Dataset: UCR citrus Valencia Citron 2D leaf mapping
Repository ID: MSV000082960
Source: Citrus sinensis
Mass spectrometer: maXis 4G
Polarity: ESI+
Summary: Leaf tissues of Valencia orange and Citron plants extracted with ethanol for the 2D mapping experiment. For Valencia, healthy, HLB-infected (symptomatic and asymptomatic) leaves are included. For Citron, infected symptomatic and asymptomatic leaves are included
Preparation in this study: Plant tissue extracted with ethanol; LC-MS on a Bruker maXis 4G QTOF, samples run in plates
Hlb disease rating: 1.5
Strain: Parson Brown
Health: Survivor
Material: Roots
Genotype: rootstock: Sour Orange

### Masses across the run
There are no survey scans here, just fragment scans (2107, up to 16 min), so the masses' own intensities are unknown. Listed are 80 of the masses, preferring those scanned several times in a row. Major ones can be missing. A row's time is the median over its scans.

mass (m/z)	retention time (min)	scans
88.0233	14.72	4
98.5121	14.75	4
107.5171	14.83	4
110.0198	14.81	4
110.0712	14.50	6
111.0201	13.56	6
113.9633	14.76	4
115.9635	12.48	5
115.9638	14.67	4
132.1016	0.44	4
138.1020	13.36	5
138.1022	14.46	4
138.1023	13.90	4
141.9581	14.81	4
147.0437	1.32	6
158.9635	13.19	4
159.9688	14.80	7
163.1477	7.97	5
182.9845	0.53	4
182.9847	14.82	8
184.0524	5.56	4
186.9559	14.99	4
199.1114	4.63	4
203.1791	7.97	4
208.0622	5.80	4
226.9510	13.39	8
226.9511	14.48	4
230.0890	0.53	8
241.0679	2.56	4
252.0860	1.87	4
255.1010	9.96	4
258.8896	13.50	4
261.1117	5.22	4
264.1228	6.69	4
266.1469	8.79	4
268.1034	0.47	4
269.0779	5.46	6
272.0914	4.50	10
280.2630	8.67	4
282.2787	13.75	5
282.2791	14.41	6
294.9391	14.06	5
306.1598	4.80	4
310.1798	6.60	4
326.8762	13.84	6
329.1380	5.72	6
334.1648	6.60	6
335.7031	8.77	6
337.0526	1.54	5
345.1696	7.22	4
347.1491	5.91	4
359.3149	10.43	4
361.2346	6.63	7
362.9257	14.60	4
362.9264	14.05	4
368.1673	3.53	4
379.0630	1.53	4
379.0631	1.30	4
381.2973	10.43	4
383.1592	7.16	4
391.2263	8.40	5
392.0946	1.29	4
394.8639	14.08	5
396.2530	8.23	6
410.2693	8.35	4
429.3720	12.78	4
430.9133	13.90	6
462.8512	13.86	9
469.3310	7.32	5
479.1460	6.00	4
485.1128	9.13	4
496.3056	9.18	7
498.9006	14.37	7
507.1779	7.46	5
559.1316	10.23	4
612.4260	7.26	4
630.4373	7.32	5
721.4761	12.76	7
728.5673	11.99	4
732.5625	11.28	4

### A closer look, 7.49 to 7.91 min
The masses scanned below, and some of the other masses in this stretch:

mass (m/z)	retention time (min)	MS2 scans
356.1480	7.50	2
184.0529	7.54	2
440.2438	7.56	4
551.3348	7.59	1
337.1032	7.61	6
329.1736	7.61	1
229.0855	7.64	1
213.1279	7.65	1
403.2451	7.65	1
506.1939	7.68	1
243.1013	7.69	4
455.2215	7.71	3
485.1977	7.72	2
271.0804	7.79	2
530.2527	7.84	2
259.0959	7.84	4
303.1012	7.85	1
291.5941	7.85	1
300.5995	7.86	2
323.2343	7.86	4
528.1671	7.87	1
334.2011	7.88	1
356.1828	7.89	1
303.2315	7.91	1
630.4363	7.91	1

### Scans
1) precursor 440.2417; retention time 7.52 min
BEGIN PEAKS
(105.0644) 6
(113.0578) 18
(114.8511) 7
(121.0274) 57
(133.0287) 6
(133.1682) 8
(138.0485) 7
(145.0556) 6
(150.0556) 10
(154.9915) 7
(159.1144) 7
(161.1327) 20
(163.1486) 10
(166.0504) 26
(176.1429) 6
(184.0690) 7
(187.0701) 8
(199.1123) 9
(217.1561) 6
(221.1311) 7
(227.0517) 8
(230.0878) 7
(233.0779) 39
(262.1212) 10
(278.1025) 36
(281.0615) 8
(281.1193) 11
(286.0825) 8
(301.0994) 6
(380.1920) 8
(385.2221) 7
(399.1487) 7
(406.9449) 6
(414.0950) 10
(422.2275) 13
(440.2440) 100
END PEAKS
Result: Low-mass fragments fit 163.1486 C12H19+, 161.1327 C12H17+, 105.0644 C3H9N2O2+.

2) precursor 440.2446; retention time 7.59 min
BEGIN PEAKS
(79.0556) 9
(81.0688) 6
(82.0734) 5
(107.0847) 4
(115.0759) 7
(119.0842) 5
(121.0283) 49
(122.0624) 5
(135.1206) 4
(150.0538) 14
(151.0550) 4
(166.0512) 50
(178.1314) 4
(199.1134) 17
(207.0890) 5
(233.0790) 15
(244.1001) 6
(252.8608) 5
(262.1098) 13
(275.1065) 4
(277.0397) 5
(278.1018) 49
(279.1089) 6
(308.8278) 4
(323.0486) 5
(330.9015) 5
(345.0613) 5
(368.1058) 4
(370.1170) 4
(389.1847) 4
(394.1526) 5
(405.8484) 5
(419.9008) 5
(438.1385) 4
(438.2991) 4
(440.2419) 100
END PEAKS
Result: Tentative formulas, best first: C23H38NO5S+ 0.23. Low-mass fragments fit 79.0556 C6H7+.

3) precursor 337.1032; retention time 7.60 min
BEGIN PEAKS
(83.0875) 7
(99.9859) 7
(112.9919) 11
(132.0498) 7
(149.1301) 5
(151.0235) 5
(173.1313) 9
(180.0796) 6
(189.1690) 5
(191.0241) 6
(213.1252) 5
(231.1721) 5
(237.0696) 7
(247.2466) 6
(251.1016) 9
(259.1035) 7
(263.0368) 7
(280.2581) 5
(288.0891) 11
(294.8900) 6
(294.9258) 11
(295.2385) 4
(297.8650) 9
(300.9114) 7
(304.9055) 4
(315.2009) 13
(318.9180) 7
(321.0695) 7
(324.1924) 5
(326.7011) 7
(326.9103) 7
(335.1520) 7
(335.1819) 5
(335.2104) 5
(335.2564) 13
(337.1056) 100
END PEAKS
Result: Ion formula probably C18H18NaO5+. Another ion of the same compound would help confirm this.

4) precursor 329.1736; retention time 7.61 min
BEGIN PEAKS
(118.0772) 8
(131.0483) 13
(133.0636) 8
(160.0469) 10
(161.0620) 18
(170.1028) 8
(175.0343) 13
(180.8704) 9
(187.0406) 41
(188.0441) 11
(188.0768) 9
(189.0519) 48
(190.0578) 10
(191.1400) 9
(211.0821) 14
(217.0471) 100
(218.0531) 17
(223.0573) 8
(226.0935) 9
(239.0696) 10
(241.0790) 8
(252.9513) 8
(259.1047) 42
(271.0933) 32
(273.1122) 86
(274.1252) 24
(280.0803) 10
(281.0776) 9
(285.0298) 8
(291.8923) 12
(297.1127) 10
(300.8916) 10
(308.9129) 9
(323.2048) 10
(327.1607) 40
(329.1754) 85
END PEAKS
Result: Likely formula C20H24O4 ([M+H]+, ion C20H25O4+). Much of the strong signal is not assigned to this ion.

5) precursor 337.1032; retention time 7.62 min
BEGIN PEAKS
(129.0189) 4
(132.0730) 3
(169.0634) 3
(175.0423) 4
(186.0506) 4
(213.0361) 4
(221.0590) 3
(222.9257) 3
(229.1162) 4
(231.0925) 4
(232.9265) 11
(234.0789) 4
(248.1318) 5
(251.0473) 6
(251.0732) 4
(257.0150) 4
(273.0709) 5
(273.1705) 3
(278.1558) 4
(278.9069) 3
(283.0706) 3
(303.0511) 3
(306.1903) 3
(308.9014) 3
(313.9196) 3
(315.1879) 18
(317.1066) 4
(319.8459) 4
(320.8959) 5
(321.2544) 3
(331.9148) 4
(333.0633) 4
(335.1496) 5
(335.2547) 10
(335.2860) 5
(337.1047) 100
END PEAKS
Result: Ion formula probably C18H18NaO5+. Another ion of the same compound would help confirm this.

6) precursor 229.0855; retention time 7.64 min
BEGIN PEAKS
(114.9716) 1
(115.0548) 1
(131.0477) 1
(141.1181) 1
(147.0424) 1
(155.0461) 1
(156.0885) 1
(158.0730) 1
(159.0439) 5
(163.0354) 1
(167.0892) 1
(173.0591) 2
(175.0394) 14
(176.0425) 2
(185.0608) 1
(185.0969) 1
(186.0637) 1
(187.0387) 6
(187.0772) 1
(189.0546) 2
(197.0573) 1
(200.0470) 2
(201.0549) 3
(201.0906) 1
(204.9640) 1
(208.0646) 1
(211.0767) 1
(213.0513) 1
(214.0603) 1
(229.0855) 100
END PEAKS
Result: Composition C14H13O3+; not identified further. (p = 1.00).
Peak assignments: 115.0548 C9H7+; 131.0477 C9H7O+ loss of C5H6O2; 159.0439 C10H7O2+ loss of C4H6O; 173.0591 C11H9O2+ loss of C3H4O; 175.0394 C10H7O3+ loss of C4H6; 185.0608 C12H9O2+ loss of C2H4O; 185.0969 C13H13O+ loss of CO2; 187.0387 C11H7O3+ loss of C3H6; 189.0546 C11H9O3+ loss of C3H4; 201.0549 C12H9O3+ loss of C2H4; 211.0767 C14H11O2+ loss of H2O; 229.0855 C14H13O3+ precursor

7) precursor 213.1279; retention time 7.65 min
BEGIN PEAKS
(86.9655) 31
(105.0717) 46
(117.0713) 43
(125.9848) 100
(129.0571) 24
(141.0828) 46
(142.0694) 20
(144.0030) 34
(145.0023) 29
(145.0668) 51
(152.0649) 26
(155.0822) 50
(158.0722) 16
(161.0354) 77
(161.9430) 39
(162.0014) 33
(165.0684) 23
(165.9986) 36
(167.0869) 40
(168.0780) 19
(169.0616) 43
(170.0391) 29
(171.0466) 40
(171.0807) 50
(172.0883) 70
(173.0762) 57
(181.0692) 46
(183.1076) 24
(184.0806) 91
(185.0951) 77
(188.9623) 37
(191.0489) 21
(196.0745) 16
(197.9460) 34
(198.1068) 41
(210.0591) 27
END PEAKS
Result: Neutral losses: C2H4 to 185.0951, C3H6 to 171.0807, C2H6O to 167.0869.

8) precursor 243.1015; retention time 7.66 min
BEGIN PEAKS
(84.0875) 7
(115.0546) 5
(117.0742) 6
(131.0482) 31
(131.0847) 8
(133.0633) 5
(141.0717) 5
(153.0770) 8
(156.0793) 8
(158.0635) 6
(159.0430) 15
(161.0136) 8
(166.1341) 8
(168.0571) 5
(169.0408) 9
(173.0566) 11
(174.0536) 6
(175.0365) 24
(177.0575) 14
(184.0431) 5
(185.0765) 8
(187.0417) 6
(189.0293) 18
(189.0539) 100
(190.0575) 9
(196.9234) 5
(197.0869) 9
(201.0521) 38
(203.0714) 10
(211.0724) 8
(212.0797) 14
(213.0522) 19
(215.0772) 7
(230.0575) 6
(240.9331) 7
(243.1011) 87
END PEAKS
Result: Composition C15H15O3+; not identified further. (p = 0.99). Class: Coumarins and derivatives.
Candidates for C15H16O4 [M+H-H2O]+, with the chance of each: Auraptenol, C=C(C)C(O)Cc1c(OC)ccc2ccc(=O)oc12 21%; Micromarin F, COc1ccc2ccc(=O)oc2c1CC=C(C)CO 3%; none of these 76%
Peak assignments: 115.0546 C9H7+; 131.0482 C9H7O+; 131.0847 C10H11+; 133.0633 C9H9O+; 159.0430 C10H7O2+ loss of C5H8O; 189.0539 C11H9O3+ loss of C4H6; 203.0714 C12H11O3+ loss of C3H4; 243.1011 C15H15O3+ precursor

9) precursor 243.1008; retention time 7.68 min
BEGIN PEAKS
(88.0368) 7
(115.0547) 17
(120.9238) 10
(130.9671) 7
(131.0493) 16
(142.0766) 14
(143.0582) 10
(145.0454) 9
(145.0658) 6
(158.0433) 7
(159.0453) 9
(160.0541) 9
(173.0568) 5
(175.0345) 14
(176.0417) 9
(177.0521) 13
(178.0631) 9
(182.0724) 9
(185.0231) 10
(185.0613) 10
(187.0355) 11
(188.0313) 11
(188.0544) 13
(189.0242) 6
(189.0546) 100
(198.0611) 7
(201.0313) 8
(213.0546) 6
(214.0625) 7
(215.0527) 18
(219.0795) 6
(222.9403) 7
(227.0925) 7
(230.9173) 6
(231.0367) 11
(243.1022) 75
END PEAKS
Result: Composition C15H15O3+; not identified further. (p = 0.98). Class: Coumarins and derivatives.
Candidates, with the chance of each: Meranzin, COc1ccc2ccc(=O)oc2c1CC(O)C(C)(C)O as [M+H-2H2O]+ 9%; Auraptenol, C=C(C)C(O)Cc1c(OC)ccc2ccc(=O)oc12 as [M+H-H2O]+ 8%; none of these 83%
Peak assignments: 115.0547 C9H7+; 131.0493 C9H7O+; 145.0658 C10H9O+ loss of C5H6O2; 159.0453 C10H7O2+ loss of C5H8O; 189.0546 C11H9O3+ loss of C4H6; 213.0546 C13H9O3+ loss of C2H6; 243.1022 C15H15O3+ precursor

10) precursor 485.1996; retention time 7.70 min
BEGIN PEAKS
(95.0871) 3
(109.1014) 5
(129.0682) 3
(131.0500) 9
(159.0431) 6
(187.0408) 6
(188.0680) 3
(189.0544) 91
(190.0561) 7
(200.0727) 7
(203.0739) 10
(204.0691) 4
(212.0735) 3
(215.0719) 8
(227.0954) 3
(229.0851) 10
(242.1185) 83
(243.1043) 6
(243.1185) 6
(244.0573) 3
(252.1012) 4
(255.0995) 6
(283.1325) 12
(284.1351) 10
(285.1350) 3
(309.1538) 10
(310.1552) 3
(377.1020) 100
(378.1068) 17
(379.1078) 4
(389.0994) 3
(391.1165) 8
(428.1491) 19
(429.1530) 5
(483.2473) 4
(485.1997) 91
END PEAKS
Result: Likely formula C30H28O6 ([M+H]+, ion C30H29O6+). (p = 0.83). Class: Coumarins and derivatives. This scan alone may not settle the call.
Peak assignments: 109.1014 C8H13+; 131.0500 C9H7O+; 159.0431 C10H7O2+; 189.0544 C11H9O3+; 215.0719 C13H11O3+; 229.0851 C14H13O3+; 243.1185 C19H15+; 255.0995 C16H15O3+; 283.1325 C18H19O3+; 377.1020 C22H17O6+; 391.1165 C23H19O6+ loss of C7H10; 485.1997 C30H29O6+ precursor

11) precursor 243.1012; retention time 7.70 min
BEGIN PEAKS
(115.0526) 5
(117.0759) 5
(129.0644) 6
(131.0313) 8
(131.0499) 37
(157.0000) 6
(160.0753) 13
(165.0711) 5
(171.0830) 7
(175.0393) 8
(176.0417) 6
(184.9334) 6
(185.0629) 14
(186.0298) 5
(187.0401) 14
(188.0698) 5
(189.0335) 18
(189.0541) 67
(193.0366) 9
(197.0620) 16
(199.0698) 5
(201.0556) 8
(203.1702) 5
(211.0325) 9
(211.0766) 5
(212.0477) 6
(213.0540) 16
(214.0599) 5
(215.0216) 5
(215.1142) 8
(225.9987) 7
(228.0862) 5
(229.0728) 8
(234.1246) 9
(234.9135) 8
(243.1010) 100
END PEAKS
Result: Composition C15H15O3+; not identified further. (p = 0.95). Class: Coumarins and derivatives.
Peak assignments: 131.0499 C9H7O+; 165.0711 C13H9+ loss of C2H6O3; 175.0393 C10H7O3+ loss of C5H8; 187.0401 C11H7O3+ loss of C4H8; 189.0541 C11H9O3+ loss of C4H6; 201.0556 C12H9O3+ loss of C3H6; 211.0766 C14H11O2+ loss of CH4O; 213.0540 C13H9O3+ loss of C2H6; 243.1010 C15H15O3+ precursor

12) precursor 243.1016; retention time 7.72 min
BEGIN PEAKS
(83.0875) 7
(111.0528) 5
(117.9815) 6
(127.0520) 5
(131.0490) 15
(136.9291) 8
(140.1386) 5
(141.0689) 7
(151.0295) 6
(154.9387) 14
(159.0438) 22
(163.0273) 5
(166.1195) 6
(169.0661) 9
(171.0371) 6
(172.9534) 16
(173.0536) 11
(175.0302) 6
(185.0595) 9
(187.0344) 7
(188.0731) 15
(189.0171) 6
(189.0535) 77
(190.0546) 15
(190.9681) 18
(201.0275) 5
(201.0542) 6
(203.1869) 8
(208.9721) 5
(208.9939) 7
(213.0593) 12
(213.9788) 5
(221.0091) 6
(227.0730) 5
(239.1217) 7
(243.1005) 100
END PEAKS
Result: Composition C15H15O3+; not identified further. (p = 0.92).
Peak assignments: 131.0490 C9H7O+; 141.0689 C11H9+; 159.0438 C10H7O2+ loss of C5H8O; 169.0661 C12H9O+ loss of C3H6O2; 185.0595 C12H9O2+ loss of C3H6O; 189.0535 C11H9O3+ loss of C4H6; 201.0542 C12H9O3+ loss of C3H6; 243.1005 C15H15O3+ precursor

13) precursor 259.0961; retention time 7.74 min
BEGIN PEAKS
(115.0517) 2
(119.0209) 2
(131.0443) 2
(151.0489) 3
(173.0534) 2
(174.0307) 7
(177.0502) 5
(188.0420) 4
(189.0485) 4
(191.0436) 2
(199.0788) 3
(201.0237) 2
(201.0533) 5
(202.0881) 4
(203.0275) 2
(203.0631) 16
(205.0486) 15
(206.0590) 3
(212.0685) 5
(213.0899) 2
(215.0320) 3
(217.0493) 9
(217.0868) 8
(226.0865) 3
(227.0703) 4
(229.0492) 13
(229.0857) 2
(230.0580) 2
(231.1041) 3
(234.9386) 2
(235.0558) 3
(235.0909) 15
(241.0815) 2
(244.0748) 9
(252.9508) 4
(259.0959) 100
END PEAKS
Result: Composition C15H15O4+; not identified further. Possibly formed in the source.

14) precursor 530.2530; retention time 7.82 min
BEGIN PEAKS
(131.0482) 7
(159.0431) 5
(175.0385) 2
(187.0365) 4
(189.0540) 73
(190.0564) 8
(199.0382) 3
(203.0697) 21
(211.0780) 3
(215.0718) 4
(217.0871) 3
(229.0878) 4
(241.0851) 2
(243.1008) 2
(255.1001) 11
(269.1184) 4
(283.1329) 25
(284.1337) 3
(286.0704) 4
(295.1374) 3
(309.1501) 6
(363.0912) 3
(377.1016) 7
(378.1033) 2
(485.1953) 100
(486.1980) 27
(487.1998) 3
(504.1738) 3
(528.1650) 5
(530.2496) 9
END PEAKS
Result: Tentative formulas, best first: C25H41NO9P+ 0.18. Neutral losses: C2H7N to 485.1953.

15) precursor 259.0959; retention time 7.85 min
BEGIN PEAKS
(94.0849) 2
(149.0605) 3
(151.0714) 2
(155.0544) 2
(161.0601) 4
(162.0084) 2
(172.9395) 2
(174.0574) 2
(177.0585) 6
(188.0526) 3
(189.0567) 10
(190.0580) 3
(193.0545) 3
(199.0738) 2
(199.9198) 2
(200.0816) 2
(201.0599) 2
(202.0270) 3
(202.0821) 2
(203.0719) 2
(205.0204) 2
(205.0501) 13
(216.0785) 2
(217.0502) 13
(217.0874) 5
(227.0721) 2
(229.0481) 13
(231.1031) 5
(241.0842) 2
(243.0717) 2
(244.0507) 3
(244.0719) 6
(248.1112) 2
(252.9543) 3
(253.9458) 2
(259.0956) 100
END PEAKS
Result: Composition C15H15O4+; not identified further. (p = 1.00).
Peak assignments: 149.0605 C9H9O2+; 161.0601 C10H9O2+ loss of C5H6O2; 199.0738 C13H11O2+ loss of C2H4O2; 203.0719 C12H11O3+ loss of C3H4O; 205.0501 C11H9O4+ loss of C4H6; 217.0502 C12H9O4+ loss of C3H6; 217.0874 C13H13O3+ loss of C2H2O; 227.0721 C14H11O3+ loss of CH4O; 229.0481 C13H9O4+ loss of C2H6; 231.1031 C14H15O3+ loss of CO; 241.0842 C15H13O3+ loss of H2O; 259.0956 C15H15O4+ precursor

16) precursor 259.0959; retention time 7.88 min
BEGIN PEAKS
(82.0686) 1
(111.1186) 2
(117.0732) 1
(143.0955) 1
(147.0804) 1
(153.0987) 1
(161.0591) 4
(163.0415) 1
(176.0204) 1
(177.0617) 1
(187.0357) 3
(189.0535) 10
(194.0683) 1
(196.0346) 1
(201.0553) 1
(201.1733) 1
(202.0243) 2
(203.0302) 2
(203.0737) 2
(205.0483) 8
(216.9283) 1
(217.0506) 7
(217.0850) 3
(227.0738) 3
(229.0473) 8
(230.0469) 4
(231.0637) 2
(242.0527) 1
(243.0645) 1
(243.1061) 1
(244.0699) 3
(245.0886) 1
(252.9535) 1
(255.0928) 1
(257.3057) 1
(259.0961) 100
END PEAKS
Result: Likely formula C15H14O4 ([M+H]+, ion C15H15O4+). (p = 0.85).
Candidates for C15H14O4 [M+H]+, with the chance of each: Ptaeroxylin, CC1=CCc2c(cc3oc(C)cc(=O)c3c2O)OC1 21%; none of these 79%
Peak assignments: 147.0804 C10H11O+; 161.0591 C10H9O2+ loss of C5H6O2; 189.0535 C11H9O3+ loss of C4H6O; 201.0553 C12H9O3+ loss of C3H6O; 205.0483 C11H9O4+ loss of C4H6; 217.0506 C12H9O4+ loss of C3H6; 217.0850 C13H13O3+ loss of C2H2O; 229.0473 C13H9O4+ loss of C2H6; 231.0637 C13H11O4+ loss of C2H4; 243.0645 C14H11O4+ loss of CH4; 259.0961 C15H15O4+ precursor

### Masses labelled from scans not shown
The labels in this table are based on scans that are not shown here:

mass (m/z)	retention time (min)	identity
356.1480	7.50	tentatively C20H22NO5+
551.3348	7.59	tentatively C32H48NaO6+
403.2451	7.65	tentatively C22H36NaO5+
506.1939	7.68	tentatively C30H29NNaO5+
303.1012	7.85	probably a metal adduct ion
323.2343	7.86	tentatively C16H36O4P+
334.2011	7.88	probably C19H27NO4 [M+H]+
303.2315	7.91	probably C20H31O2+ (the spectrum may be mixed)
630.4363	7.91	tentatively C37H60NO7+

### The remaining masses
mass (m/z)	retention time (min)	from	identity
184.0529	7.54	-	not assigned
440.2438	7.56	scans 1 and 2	not assigned
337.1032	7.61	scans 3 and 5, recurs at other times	tentatively C18H18NaO5+ (perhaps background, or a peak's tail)
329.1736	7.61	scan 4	probably C20H24O4 [M+H]+ (the spectrum may be mixed)
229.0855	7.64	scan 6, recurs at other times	C14H13O3+ (perhaps background, or a peak's tail)
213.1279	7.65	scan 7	not assigned
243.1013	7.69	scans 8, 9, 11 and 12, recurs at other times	C15H15O3+ (perhaps background, or a peak's tail)
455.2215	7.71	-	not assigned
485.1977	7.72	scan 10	probably C30H28O6 [M+H]+
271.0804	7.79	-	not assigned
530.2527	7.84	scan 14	not assigned
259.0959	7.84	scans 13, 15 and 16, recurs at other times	probably C15H14O4 [M+H]+ (perhaps background, or a peak's tail)
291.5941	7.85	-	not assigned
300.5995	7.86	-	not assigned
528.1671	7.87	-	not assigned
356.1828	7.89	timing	probably [M+Na]+ of the molecule that gives 334.2011 (C19H27NO4)

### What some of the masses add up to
- At 7.88 min, 2 masses probably come from one molecule, C19H27NO4: 334.2011 [M+H]+ and 356.1828 [M+Na]+.